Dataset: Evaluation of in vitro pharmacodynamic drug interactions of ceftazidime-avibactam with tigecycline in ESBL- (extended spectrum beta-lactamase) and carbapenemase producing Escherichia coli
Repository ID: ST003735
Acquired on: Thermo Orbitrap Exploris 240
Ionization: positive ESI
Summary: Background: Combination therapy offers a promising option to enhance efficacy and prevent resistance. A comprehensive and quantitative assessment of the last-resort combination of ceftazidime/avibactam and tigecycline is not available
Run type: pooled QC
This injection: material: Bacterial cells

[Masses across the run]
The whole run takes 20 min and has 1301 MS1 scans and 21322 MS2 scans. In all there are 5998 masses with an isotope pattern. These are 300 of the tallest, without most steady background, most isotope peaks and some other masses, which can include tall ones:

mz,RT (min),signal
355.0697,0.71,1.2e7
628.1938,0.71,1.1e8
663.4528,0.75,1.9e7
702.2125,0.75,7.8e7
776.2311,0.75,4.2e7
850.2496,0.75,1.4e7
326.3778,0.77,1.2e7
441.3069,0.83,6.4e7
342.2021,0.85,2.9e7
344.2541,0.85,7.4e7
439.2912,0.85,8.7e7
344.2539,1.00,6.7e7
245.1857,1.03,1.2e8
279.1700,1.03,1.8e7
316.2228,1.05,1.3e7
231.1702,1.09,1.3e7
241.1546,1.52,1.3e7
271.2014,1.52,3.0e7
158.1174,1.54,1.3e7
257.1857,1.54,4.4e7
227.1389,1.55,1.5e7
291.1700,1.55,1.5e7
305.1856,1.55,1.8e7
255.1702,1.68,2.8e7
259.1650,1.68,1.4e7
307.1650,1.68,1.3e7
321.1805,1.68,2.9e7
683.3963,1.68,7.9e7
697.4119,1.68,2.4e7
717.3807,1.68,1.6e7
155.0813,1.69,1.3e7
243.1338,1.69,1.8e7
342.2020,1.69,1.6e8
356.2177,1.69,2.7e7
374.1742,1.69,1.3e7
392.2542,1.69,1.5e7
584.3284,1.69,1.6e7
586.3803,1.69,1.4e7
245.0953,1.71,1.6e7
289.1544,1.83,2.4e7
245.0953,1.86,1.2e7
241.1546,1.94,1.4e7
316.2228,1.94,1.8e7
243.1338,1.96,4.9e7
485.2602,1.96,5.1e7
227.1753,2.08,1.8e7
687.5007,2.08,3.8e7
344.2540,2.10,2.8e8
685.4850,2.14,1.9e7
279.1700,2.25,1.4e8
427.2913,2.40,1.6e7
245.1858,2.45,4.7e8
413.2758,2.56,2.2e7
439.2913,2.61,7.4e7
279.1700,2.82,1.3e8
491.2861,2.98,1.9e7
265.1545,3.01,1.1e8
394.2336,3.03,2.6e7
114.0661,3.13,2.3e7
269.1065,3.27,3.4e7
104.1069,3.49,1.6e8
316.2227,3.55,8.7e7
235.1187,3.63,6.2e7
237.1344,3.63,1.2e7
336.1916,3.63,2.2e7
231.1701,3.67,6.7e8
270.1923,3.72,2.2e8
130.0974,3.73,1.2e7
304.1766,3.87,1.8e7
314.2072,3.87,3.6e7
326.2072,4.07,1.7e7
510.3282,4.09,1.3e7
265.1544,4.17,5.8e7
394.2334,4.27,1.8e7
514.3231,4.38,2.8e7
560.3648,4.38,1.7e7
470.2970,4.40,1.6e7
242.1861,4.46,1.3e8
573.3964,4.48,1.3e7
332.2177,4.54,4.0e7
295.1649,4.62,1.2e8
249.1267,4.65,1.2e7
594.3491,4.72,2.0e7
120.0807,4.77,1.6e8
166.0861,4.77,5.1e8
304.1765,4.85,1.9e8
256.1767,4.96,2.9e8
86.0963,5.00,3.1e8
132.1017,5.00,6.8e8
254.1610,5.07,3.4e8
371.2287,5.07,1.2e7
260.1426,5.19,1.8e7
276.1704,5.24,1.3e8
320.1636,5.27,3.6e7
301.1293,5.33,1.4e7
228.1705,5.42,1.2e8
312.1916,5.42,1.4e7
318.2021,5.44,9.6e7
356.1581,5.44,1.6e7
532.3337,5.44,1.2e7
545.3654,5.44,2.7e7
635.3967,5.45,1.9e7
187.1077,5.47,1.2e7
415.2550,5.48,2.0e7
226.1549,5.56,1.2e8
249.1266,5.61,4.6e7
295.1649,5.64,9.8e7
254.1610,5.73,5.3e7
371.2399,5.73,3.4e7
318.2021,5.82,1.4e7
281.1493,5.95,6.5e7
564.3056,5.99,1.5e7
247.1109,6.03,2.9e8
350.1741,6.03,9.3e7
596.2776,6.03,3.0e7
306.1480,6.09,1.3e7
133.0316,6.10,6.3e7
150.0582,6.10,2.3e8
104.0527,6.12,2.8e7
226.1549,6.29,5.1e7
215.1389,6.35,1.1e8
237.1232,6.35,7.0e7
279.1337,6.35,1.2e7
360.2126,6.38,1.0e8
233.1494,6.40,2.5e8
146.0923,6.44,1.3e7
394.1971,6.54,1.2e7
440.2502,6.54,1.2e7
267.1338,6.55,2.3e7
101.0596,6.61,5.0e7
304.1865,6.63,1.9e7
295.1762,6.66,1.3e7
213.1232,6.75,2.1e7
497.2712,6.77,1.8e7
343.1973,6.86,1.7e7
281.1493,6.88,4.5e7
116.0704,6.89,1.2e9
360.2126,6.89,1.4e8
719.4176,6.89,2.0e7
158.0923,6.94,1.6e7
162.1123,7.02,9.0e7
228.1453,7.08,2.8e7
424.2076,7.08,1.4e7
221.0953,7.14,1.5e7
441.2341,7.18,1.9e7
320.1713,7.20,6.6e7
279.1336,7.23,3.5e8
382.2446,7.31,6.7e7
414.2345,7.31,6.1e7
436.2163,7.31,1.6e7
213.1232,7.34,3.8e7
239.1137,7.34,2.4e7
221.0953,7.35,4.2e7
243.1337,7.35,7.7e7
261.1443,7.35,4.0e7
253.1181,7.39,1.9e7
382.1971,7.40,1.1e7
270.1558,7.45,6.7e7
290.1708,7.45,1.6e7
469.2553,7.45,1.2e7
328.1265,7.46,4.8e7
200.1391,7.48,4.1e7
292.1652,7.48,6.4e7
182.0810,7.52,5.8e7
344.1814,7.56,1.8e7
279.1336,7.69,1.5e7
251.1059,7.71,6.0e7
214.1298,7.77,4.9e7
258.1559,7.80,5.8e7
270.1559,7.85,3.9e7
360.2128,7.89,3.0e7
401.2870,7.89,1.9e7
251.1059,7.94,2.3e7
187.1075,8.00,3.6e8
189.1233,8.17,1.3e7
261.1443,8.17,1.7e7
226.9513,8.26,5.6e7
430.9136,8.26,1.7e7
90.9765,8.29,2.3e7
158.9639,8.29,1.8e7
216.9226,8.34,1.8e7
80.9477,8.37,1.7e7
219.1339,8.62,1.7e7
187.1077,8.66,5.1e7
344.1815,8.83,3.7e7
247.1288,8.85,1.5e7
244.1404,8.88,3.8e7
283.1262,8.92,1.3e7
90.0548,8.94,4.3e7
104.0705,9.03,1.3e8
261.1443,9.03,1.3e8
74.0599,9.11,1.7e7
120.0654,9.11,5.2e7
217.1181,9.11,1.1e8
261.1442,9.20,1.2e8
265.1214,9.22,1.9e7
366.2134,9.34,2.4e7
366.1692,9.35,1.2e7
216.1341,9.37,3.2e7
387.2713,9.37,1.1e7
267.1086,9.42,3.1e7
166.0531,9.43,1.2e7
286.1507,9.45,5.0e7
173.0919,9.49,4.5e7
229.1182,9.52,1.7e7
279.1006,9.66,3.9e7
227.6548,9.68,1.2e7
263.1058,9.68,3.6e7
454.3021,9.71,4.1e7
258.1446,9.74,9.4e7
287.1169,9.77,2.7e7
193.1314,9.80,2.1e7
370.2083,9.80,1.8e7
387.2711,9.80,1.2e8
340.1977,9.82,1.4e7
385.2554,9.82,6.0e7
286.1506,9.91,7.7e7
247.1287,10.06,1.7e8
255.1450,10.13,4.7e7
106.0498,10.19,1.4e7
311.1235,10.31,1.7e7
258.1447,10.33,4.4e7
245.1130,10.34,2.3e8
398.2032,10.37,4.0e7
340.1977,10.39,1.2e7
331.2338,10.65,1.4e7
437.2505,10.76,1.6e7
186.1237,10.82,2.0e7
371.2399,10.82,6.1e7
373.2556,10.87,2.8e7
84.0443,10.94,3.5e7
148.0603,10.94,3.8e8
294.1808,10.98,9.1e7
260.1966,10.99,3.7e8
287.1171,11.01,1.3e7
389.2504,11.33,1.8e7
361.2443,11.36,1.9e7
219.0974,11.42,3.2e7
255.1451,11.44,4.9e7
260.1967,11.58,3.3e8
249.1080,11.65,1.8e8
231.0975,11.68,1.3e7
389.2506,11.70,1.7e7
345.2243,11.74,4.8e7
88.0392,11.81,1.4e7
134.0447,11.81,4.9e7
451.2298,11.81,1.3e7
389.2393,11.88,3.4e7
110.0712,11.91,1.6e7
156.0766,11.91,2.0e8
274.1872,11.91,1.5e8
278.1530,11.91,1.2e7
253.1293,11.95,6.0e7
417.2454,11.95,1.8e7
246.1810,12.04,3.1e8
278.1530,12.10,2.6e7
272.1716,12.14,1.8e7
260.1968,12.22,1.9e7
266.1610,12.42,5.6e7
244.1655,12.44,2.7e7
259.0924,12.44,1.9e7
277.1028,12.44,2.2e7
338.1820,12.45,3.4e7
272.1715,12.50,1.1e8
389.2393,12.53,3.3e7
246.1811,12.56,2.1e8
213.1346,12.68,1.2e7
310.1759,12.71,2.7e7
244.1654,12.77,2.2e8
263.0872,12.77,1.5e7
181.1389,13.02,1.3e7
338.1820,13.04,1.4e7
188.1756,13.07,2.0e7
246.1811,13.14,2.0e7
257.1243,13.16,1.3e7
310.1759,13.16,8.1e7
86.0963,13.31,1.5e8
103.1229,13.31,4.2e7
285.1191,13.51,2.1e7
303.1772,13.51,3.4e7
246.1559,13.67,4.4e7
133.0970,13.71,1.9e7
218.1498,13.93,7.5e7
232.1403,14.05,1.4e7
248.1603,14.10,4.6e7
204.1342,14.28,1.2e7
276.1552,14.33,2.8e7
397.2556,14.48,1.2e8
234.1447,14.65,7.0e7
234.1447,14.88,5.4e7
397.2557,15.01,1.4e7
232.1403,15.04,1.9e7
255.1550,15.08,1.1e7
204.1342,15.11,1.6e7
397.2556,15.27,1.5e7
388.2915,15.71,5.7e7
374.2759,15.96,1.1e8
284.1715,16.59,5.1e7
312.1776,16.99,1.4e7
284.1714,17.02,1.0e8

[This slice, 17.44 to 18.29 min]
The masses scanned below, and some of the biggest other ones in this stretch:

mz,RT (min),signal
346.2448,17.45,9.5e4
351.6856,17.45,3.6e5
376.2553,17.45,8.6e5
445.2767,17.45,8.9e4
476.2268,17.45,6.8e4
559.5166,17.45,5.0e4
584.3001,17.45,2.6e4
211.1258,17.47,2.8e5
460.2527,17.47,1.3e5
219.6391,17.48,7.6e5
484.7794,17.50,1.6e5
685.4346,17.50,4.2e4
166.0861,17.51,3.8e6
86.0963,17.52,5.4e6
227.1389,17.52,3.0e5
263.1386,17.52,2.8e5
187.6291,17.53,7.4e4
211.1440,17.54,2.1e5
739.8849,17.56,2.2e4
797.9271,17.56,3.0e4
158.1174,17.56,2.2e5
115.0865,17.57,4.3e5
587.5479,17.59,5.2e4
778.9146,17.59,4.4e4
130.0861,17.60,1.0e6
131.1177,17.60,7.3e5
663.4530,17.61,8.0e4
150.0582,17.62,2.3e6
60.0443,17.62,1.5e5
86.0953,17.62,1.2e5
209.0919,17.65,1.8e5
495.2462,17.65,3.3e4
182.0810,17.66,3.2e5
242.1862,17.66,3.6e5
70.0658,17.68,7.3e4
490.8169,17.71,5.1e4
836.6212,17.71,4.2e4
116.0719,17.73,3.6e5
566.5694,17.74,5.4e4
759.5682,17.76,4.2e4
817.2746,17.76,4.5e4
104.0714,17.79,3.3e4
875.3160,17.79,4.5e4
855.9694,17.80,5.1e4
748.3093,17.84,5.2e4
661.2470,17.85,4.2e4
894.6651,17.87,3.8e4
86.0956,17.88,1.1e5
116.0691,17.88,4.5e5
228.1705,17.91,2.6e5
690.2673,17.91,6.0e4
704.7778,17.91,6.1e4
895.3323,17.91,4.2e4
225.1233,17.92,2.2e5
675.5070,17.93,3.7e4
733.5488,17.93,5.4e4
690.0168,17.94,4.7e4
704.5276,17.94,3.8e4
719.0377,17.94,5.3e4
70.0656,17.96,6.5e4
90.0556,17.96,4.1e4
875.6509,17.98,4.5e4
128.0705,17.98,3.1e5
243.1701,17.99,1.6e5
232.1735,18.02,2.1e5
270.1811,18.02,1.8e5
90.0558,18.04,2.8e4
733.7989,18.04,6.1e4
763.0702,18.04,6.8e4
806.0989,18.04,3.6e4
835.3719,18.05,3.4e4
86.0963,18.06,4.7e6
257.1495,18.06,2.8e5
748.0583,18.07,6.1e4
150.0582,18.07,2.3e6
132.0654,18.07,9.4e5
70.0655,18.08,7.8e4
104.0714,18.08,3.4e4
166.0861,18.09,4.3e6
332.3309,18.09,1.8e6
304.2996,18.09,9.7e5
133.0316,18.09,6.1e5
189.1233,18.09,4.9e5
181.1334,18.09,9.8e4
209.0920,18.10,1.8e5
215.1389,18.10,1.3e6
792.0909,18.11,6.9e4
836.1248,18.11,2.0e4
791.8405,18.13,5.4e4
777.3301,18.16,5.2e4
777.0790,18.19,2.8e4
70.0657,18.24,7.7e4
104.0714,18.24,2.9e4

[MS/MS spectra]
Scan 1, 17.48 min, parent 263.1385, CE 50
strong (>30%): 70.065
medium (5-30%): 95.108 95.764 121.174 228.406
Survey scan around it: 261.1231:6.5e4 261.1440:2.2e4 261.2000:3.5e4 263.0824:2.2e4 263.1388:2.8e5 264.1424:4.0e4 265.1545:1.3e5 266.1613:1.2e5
Likely formula C14H18N2O3 ([M+H]+, ion C14H19N2O3+). This scan alone may not settle the call. Estimated probability 0.91.
Candidates for C14H18N2O3 [M+H]+, with the chance of each: Prolylyphenylalanine, O=C(O)C(Cc1ccccc1)NC(=O)C1CCCN1 (0.29) | none of these (0.71)
Peak formulas, by exact mass: 70.065 = C4H8N+

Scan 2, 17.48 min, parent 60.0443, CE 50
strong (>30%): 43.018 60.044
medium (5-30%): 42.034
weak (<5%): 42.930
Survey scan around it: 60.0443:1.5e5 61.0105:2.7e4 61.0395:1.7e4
The ion is C2H6NO+. Estimated probability 1.00.
Peak formulas, by exact mass: 42.034 = C2H4N+ (H2O lost) | 43.018 = C2H3O+ (NH3 lost) | 60.044 = C2H6NO+ precursor

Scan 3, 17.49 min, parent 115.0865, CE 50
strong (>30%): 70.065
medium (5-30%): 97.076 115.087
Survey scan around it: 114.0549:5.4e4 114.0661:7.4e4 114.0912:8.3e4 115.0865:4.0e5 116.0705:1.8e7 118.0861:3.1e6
The ion is C5H11N2O+. Estimated probability 1.00.
Peak formulas, by exact mass: 70.065 = C4H8N+ (CH3NO lost) | 97.076 = C5H9N2+ (H2O lost) | 115.087 = C5H11N2O+ precursor

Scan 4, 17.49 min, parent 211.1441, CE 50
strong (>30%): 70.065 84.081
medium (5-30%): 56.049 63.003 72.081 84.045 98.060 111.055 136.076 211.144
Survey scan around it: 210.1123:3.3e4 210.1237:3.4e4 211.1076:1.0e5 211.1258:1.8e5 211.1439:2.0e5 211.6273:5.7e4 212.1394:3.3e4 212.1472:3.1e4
Likely formula C11H18N2O2 ([M+H]+, ion C11H19N2O2+). Estimated probability 0.84. The spectrum may be mixed.
Candidates for C11H18N2O2 [M+H]+, with the chance of each: Cyclo(proline-leucine), CC(C)CC1NC(=O)C2CCCN2C1=O (0.16) | CC(C)C1C(=O)N2CCCC2C(=O)N1C (0.10) | none of these (0.74)
Peak formulas, by exact mass: 56.049 = C3H6N+ | 70.065 = C4H8N+ | 72.081 = C4H10N+ | 84.045 = C4H6NO+ | 84.081 = C5H10N+ | 98.060 = C5H8NO+ | 111.055 = C5H7N2O+ | 136.076 = C8H10NO+ (C3H9NO lost) | 211.144 = C11H19N2O2+ precursor

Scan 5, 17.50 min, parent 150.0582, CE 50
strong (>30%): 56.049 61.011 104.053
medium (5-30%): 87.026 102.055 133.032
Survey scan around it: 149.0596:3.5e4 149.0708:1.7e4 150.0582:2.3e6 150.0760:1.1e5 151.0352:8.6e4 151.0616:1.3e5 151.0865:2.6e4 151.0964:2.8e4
Methionine, C5H11NO2S, [M+H]+, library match (level 2). SMILES CSCCC(N)C(=O)O.
Peak formulas, by exact mass: 56.049 = C3H6N+ (C2H6O2S lost) | 61.011 = C2H5S+ (C3H7NO2 lost) | 87.026 = C4H7S+ (CH5NO2 lost) | 102.055 = C4H8NO2+ (CH4S lost) | 104.053 = C4H10NS+ (CH2O2 lost) | 133.032 = C5H9O2S+ (NH3 lost)

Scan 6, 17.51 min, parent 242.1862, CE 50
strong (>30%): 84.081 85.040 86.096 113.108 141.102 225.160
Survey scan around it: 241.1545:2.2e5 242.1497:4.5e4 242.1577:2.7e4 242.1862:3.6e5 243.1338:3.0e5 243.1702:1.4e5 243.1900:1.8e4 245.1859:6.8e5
Likely formula C12H23N3O2 ([M+H]+, ion C12H24N3O2+). Estimated probability 0.73.
Candidates for C12H23N3O2 [M+H]+, with the chance of each: 3-(4-aminobutyl)-6-(2-methylpropyl)piperazine-2,5-dione, CC(C)CC1NC(=O)C(CCCCN)NC1=O (0.34) | 3-(4-aminobutyl)-6-[(2S)-butan-2-yl]piperazine-2,5-dione, CCC(C)C1NC(=O)C(CCCCN)NC1=O (in silico) (0.12) | none of these (0.54)
Peak formulas, by exact mass: 84.081 = C5H10N+ | 85.040 = C3H5N2O+ | 86.096 = C5H12N+ | 113.108 = C6H13N2+ | 141.102 = C7H13N2O+ | 225.160 = C12H21N2O2+ (NH3 lost)

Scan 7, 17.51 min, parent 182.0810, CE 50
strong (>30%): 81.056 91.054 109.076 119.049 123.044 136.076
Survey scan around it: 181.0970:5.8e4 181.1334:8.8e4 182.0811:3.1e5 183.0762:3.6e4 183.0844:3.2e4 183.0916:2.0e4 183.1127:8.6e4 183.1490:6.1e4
C9H11NO3, seen as [M+H]+; assigned to Tyrosine, NC(Cc1ccc(O)cc1)C(=O)O. Estimated probability 0.91.
Candidates for C9H11NO3 [M+H]+, with the chance of each: Tyrosine, NC(Cc1ccc(O)cc1)C(=O)O (0.91) | none of these (0.09)
Peak formulas, by exact mass: 91.054 = C7H7+ benzyl/tropylium | 119.049 = C8H7O+ (CH5NO2 lost) | 123.044 = C7H7O2+ (C2H5NO lost) | 136.076 = C8H10NO+ tyrosine immonium

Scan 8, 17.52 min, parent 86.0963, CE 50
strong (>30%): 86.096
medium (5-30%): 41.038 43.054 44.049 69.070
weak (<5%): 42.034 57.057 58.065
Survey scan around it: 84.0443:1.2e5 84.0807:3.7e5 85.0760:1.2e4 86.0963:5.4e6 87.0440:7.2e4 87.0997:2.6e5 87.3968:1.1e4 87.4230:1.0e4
The ion is C5H12N+. Estimated probability 1.00.
Peak formulas, by exact mass: 41.038 = C3H5+ (C2H7N lost) | 42.034 = C2H4N+ (C3H8 lost) | 43.054 = C3H7+ (C2H5N lost) | 44.049 = C2H6N+ (C3H6 lost) | 58.065 = C3H8N+ (C2H4 lost) | 69.070 = C5H9+ (NH3 lost) | 86.096 = C5H12N+ precursor

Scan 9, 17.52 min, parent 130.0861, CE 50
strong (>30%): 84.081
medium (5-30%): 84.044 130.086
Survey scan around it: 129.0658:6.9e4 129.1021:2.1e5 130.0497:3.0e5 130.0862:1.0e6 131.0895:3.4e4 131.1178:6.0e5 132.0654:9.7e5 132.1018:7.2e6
The ion is C6H12NO2+. Estimated probability 1.00.
Peak formulas, by exact mass: 84.044 = C4H6NO+ (C2H6O lost) | 84.081 = C5H10N+ (CH2O2 lost) | 130.086 = C6H12NO2+ precursor

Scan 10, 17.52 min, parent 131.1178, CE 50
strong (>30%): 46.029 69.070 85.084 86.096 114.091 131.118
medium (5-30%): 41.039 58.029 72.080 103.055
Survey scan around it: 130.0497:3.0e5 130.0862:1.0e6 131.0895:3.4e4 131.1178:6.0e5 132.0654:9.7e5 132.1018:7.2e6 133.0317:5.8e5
Likely formula C6H14N2O ([M+H]+, ion C6H15N2O+). Estimated probability 0.97.
Candidates for C6H14N2O [M+H]+, with the chance of each: N-(5-aminopentyl)formamide, NCCCCCNC=O (0.45) | none of these (0.55)
Peak formulas, by exact mass: 41.039 = C3H5+ (C3H10N2O lost) | 46.029 = CH4NO+ (C5H11N lost) | 58.029 = C2H4NO+ (C4H11N lost) | 69.070 = C5H9+ (CH6N2O lost) | 72.080 = C4H10N+ (C2H5NO lost) | 86.096 = C5H12N+ (CH3NO lost) | 114.091 = C6H12NO+ (NH3 lost) | 131.118 = C6H15N2O+ precursor

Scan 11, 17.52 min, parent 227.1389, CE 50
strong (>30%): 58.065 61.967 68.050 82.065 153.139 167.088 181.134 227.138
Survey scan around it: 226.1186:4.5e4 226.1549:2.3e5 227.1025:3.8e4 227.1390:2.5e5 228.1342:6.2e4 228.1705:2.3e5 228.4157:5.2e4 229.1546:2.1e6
Likely formula C11H18N2O3 ([M+H]+, ion C11H19N2O3+). Estimated probability 0.95. Likely class: Carboxylic acids and derivatives.
Peak formulas, by exact mass: 58.065 = C3H8N+ | 68.050 = C4H6N+ | 82.065 = C5H8N+ | 153.139 = C9H17N2+ (C2H2O3 lost) | 181.134 = C10H17N2O+ (CH2O2 lost) | 227.138 = C11H19N2O3+ precursor

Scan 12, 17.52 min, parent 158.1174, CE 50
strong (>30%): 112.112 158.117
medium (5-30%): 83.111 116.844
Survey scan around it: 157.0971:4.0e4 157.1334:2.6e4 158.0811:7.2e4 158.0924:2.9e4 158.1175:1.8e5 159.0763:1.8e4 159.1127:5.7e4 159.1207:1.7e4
The ion is C8H16NO2+. Estimated probability 0.99. Likely class: Carboxylic acids and derivatives.
Peak formulas, by exact mass: 112.112 = C7H14N+ (CH2O2 lost) | 158.117 = C8H16NO2+ precursor

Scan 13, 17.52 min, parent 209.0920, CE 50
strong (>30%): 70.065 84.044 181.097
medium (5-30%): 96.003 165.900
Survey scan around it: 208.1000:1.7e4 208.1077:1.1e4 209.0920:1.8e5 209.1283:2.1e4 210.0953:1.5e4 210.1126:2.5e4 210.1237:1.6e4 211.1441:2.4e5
The ion is C10H13N2O3+. Estimated probability 0.97. Likely class: Carboxylic acids and derivatives.
Candidates for C10H14N2O4 [M+H-H2O]+, with the chance of each: PyroGlu-Pro, O=C1CCC(C(=O)N2CCCC2C(=O)O)N1 (0.14) | Cyclo(Pro-Glu), O=C(O)CCC1NC(=O)C2CCCN2C1=O (0.06) | none of these (0.80)
Peak formulas, by exact mass: 70.065 = C4H8N+ | 84.044 = C4H6NO+ | 181.097 = C9H13N2O2+ (CO lost)

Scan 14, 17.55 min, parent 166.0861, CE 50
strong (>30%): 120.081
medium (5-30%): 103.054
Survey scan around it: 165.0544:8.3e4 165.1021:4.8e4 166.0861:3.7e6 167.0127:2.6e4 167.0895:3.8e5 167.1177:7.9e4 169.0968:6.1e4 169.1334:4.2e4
Putatively Phenylalanine (C9H11NO2, [M+H]+): NC(Cc1ccccc1)C(=O)O.
Peak formulas, by exact mass: 103.054 = C8H7+ (CH5NO2 lost) | 120.081 = C8H10N+ (CH2O2 lost)

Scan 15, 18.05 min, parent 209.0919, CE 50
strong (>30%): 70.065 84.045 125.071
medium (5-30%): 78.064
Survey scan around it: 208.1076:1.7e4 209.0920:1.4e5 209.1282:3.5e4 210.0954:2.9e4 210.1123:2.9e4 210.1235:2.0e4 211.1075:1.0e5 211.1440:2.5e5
The ion is C10H13N2O3+. Estimated probability 0.99.
Peak formulas, by exact mass: 70.065 = C4H8N+ | 84.045 = C4H6NO+ | 125.071 = C6H9N2O+ (C4H4O2 lost)

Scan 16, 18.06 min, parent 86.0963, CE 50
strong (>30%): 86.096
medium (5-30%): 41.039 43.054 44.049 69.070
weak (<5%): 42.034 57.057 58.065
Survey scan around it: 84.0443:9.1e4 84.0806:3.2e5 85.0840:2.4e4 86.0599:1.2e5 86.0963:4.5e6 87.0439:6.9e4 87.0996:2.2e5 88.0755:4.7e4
The ion is C5H12N+. Estimated probability 1.00.
Peak formulas, by exact mass: 41.039 = C3H5+ (C2H7N lost) | 42.034 = C2H4N+ (C3H8 lost) | 43.054 = C3H7+ (C2H5N lost) | 44.049 = C2H6N+ (C3H6 lost) | 58.065 = C3H8N+ (C2H4 lost) | 69.070 = C5H9+ (NH3 lost) | 86.096 = C5H12N+ precursor

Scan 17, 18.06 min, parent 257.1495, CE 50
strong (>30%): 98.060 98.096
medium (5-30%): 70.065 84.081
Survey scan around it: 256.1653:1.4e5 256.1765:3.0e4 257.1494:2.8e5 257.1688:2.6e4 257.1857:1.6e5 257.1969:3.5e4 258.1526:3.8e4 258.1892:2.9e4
The ion is C12H21N2O4+. Estimated probability 0.90.
Peak formulas, by exact mass: 70.065 = C4H8N+ | 84.081 = C5H10N+ | 98.060 = C5H8NO+ | 98.096 = C6H12N+

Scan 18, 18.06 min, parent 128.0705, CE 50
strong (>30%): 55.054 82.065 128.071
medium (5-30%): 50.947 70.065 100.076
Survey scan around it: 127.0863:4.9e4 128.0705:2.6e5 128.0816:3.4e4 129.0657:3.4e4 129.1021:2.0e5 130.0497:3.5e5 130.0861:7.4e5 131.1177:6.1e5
The ion is C6H10NO2+. Estimated probability 1.00.
Candidates, with the chance of each: O=C(O)C1=NCCCC1 as [M+H]+ (0.31) | Isoguvacine, O=C(O)C1=CCNCC1 as [M+H]+ (0.07) | O=C(O)C1CCC(O)CN1 as [M+H-H2O]+ (0.04) | 4-Methylene-proline, C=C1CNC(C(=O)O)C1 as [M+H]+ (0.04) | none of these (0.54)
Peak formulas, by exact mass: 55.054 = C4H7+ (C2H3NO2 lost) | 70.065 = C4H8N+ (C2H2O2 lost) | 82.065 = C5H8N+ (CH2O2 lost) | 100.076 = C5H10NO+ (CO lost) | 128.071 = C6H10NO2+ precursor

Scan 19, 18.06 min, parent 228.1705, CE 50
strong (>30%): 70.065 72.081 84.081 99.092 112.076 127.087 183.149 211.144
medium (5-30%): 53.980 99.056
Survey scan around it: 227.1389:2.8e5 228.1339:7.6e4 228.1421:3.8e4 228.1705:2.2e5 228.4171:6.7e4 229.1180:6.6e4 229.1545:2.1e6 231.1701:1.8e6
The ion is C11H22N3O2+. Estimated probability 0.97.
Peak formulas, by exact mass: 70.065 = C4H8N+ | 72.081 = C4H10N+ | 84.081 = C5H10N+ | 99.056 = C4H7N2O+ | 99.092 = C5H11N2+ | 112.076 = C6H10NO+ | 127.087 = C6H11N2O+ | 183.149 = C10H19N2O+ (CH3NO lost) | 211.144 = C11H19N2O2+ (NH3 lost)

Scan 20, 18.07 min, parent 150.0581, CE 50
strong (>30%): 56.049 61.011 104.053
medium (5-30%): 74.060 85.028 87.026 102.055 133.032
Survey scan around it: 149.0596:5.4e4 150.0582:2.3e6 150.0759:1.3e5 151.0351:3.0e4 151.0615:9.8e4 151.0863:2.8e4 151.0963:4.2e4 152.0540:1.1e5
[M+H]+, C5H11NO2S, O=C(O)C(N)CCSC, Methionine [level 2].
Peak formulas, by exact mass: 56.049 = C3H6N+ (C2H6O2S lost) | 61.011 = C2H5S+ (C3H7NO2 lost) | 74.060 = C3H8NO+ (C2H4OS lost) | 85.028 = C4H5O2+ | 87.026 = C4H7S+ (CH5NO2 lost) | 102.055 = C4H8NO2+ (CH4S lost) | 104.053 = C4H10NS+ (CH2O2 lost) | 133.032 = C5H9O2S+ (NH3 lost)

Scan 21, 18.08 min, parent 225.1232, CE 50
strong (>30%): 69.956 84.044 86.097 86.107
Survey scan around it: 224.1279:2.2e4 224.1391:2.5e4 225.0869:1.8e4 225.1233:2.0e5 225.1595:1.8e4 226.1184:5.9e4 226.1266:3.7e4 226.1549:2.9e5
The ion is C11H17N2O3+. Estimated probability 0.96.
Candidates for C11H18N2O4 [M+H-H2O]+, with the chance of each: Pyroglutamylleucine, CC(C)CC(NC(=O)C1CCC(=O)N1)C(=O)O (0.15) | none of these (0.85)
Peak formulas, by exact mass: 84.044 = C4H6NO+ | 86.097 = C5H12N+

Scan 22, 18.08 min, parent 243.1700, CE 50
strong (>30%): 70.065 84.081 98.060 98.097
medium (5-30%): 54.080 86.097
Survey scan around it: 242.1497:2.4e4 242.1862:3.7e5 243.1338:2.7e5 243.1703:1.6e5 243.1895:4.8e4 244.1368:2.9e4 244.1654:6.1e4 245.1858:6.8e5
The ion is C12H23N2O3+. Estimated probability 0.96.
Peak formulas, by exact mass: 70.065 = C4H8N+ | 84.081 = C5H10N+ | 86.097 = C5H12N+ | 98.060 = C5H8NO+ | 98.097 = C6H12N+

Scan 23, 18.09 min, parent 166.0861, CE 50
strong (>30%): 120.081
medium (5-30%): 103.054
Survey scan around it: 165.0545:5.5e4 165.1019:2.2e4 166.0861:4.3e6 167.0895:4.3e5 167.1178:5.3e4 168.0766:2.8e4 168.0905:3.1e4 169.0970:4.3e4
Level 2: Phenylalanine | C9H11NO2 | [M+H]+ | NC(Cc1ccccc1)C(=O)O.
Peak formulas, by exact mass: 103.054 = C8H7+ (CH5NO2 lost) | 120.081 = C8H10N+ (CH2O2 lost)

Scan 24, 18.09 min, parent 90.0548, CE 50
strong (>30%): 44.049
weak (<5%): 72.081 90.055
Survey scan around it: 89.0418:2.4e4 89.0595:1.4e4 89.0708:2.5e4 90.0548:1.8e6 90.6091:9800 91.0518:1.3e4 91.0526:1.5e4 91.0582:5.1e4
The ion is C3H8NO2+. Estimated probability 1.00.
Candidates for C3H7NO2 [M+H]+, with the chance of each: Alanine, CC(N)C(=O)O (0.09) | Sarcosine, CNCC(=O)O (0.04) | beta-Alanine, NCCC(=O)O (0.03) | none of these (0.84)
Peak formulas, by exact mass: 44.049 = C2H6N+ (CH2O2 lost)

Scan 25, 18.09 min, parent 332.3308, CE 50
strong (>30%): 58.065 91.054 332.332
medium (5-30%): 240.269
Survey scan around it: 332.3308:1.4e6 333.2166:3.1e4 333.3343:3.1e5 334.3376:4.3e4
Benzyl-dimethyl-tetradecylammonium, CCCCCCCCCCCCCC[N+](C)(C)Cc1ccccc1 or a close isomer (C23H42N, [M]+). Estimated probability 0.97. Likely class: Benzene and substituted derivatives.
Peak formulas, by exact mass: 58.065 = C3H8N+ | 91.054 = C7H7+ | 240.269 = C16H34N+ (C7H8 lost) | 332.332 = C23H42N+ precursor

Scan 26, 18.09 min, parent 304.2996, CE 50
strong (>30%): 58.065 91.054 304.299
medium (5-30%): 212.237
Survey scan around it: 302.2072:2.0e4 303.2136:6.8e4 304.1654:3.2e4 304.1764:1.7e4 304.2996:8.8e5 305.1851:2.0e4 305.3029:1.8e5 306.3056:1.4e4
Benzododecinium, CCCCCCCCCCCC[N+](C)(C)Cc1ccccc1 or a close isomer (C21H38N, [M]+). Estimated probability 0.97.
Peak formulas, by exact mass: 58.065 = C3H8N+ | 91.054 = C7H7+ | 212.237 = C14H30N+ (C7H8 lost) | 304.299 = C21H38N+ precursor

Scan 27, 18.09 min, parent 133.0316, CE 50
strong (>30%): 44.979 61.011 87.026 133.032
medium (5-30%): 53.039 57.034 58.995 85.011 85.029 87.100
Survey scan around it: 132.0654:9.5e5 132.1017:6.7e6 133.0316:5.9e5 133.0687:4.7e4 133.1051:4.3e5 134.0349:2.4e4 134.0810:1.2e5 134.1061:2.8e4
The ion is C5H9O2S+. Estimated probability 1.00.
Peak formulas, by exact mass: 44.979 = CHS+ (C4H8O2 lost) | 53.039 = C4H5+ (CH4O2S lost) | 57.034 = C3H5O+ (C2H4OS lost) | 58.995 = C2H3S+ (C3H6O2 lost) | 61.011 = C2H5S+ (C3H4O2 lost) | 85.011 = C4H5S+ (CH4O2 lost) | 85.029 = C4H5O2+ (CH4S lost) | 87.026 = C4H7S+ (CH2O2 lost) | 133.032 = C5H9O2S+ precursor

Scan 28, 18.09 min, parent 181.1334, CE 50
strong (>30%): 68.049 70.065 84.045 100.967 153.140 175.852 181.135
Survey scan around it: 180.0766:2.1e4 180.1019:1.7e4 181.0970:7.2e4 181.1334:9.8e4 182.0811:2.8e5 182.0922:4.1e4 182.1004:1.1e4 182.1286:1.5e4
The ion is C10H17N2O+. Estimated probability 1.00.
Peak formulas, by exact mass: 68.049 = C4H6N+ | 70.065 = C4H8N+ | 84.045 = C4H6NO+ (C6H11N lost) | 181.135 = C10H17N2O+ precursor

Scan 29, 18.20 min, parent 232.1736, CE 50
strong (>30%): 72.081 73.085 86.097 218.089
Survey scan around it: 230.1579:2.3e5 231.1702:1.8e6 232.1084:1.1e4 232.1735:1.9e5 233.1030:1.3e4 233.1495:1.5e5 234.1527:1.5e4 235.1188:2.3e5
Tentatively ValylIsoleucine, CCC(C)C(NC(=O)C(N)C(C)C)C(=O)O or a related isomer (C11H22N2O3, [M+H]+). What was isolated is the M+1 isotope of that ion. Estimated probability 0.51.

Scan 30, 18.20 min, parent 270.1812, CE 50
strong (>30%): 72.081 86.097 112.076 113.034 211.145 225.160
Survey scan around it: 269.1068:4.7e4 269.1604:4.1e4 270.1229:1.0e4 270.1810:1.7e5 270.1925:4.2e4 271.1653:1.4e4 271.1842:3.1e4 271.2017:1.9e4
Ion formula probably C13H24N3O3+. Estimated probability 0.56.
Peak formulas, by exact mass: 72.081 = C4H10N+ | 86.097 = C5H12N+ | 112.076 = C6H10NO+ | 113.034 = C4H5N2O2+ | 211.145 = C11H19N2O2+ (C2H5NO lost) | 225.160 = C12H21N2O2+ (CH3NO lost)

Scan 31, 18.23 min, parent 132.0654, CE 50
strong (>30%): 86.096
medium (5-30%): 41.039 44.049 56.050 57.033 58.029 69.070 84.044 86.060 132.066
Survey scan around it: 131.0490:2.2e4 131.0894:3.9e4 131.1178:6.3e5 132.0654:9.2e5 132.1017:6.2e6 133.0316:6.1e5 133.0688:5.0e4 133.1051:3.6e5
The ion is C5H10NO3+. Much of the strong signal is not assigned to this ion. The spectrum may be mixed.

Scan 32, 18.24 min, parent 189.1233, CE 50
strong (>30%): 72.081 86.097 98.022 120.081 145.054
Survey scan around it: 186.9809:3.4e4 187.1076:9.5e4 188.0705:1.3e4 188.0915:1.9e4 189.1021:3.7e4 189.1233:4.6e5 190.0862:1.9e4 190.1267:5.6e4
Likely formula C8H16N2O3 ([M+H]+, ion C8H17N2O3+). Estimated probability 0.74.
Candidates for C8H16N2O3 [M+H]+, with the chance of each: Gly-Ile, CCC(C)C(NC(=O)CN)C(=O)O (0.16) | Ala-Val, CC(N)C(=O)NC(C(=O)O)C(C)C (0.04) | none of these (0.80)
Peak formulas, by exact mass: 72.081 = C4H10N+ | 86.097 = C5H12N+

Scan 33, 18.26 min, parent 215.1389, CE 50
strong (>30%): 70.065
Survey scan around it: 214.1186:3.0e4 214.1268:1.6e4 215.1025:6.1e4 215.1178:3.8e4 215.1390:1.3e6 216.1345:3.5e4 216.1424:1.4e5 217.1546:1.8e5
[M+H]+ of C10H18N2O3; probably H-Pro-Val-OH, CC(C)C(NC(=O)C1CCCN1)C(=O)O or a near isomer. Estimated probability 0.78.
Peak formulas, by exact mass: 70.065 = C4H8N+

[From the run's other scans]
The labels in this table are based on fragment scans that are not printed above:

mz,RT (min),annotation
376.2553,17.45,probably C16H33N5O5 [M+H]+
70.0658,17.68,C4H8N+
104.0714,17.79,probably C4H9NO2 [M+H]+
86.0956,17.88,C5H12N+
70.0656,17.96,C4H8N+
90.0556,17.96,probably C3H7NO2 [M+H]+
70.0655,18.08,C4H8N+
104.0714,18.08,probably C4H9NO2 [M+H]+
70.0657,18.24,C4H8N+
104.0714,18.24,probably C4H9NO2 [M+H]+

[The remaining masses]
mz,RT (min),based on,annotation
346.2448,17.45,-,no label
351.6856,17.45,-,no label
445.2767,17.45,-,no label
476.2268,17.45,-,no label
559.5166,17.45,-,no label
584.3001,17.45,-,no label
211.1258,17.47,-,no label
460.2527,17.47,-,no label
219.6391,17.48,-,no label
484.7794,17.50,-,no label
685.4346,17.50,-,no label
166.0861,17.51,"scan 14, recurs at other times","putatively Phenylalanine, C9H11NO2 [M+H]+ (perhaps background, or a peak's tail)"
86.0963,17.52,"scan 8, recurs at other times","C5H12N+ (perhaps background, or a peak's tail)"
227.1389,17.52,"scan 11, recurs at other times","probably C11H18N2O3 [M+H]+ (perhaps background, or a peak's tail)"
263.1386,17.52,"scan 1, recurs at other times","probably C14H18N2O3 [M+H]+ (perhaps background, or a peak's tail)"
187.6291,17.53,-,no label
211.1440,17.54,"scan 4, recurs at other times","probably C11H18N2O2 [M+H]+ (the spectrum may be mixed) (perhaps background, or a peak's tail)"
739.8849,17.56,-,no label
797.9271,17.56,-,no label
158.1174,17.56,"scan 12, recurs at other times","C8H16NO2+ (perhaps background, or a peak's tail)"
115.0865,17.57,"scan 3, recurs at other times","C5H11N2O+ (perhaps background, or a peak's tail)"
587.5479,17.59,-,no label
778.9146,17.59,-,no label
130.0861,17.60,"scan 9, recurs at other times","C6H12NO2+ (perhaps background, or a peak's tail)"
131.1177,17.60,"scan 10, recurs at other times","probably C6H14N2O [M+H]+ (perhaps background, or a peak's tail)"
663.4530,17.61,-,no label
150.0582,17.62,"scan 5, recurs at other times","putatively Methionine, C5H11NO2S [M+H]+ (perhaps background, or a peak's tail)"
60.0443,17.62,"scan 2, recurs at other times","C2H6NO+ (perhaps background, or a peak's tail)"
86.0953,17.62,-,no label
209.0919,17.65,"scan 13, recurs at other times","C10H13N2O3+ (perhaps background, or a peak's tail)"
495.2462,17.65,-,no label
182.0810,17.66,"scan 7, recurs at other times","Tyrosine, C9H11NO3 [M+H]+ (perhaps background, or a peak's tail)"
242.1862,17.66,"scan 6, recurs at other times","probably C12H23N3O2 [M+H]+ (perhaps background, or a peak's tail)"
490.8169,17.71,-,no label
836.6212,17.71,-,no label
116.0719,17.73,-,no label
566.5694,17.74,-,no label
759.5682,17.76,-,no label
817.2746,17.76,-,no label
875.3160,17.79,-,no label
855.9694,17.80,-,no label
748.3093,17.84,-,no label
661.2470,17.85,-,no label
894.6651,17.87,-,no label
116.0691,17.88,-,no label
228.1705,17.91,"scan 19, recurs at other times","C11H22N3O2+ (perhaps background, or a peak's tail)"
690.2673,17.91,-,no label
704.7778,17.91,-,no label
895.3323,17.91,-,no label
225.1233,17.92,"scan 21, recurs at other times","C11H17N2O3+ (perhaps background, or a peak's tail)"
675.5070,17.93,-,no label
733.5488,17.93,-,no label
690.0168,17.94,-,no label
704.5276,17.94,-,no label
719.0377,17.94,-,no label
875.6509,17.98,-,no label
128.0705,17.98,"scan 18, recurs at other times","C6H10NO2+ (perhaps background, or a peak's tail)"
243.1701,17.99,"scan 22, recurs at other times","C12H23N2O3+ (perhaps background, or a peak's tail)"
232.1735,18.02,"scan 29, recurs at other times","perhaps an isotope peak of C11H23N2O3+ (perhaps background, or a peak's tail)"
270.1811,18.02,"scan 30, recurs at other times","tentatively C13H24N3O3+ (perhaps background, or a peak's tail)"
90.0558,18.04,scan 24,C3H8NO2+
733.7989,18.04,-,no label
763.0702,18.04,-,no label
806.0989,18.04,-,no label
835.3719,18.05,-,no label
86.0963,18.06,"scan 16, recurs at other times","C5H12N+ (perhaps background, or a peak's tail)"
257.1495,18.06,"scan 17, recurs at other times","C12H21N2O4+ (perhaps background, or a peak's tail)"
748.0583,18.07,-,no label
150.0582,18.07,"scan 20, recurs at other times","putatively Methionine, C5H11NO2S [M+H]+ (perhaps background, or a peak's tail)"
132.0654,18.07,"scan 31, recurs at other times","probably C5H10NO3+ (the spectrum may be mixed) (perhaps background, or a peak's tail)"
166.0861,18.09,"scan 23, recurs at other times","putatively Phenylalanine, C9H11NO2 [M+H]+ (perhaps background, or a peak's tail)"
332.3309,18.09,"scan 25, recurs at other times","Benzyl-dimethyl-tetradecylammonium or an isomer, C23H42N [M]+, usually a lab contaminant (perhaps background, or a peak's tail)"
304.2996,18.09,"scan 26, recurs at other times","Benzododecinium or an isomer, C21H38N [M]+, usually a lab contaminant (perhaps background, or a peak's tail)"
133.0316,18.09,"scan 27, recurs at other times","C5H9O2S+ (perhaps background, or a peak's tail)"
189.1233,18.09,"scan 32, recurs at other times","probably C8H16N2O3 [M+H]+ (perhaps background, or a peak's tail)"
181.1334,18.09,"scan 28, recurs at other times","C10H17N2O+ (perhaps background, or a peak's tail)"
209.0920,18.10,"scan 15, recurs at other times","C10H13N2O3+ (perhaps background, or a peak's tail)"
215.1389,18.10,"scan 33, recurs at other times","likely H-Pro-Val-OH or an isomer, C10H18N2O3 [M+H]+ (perhaps background, or a peak's tail)"
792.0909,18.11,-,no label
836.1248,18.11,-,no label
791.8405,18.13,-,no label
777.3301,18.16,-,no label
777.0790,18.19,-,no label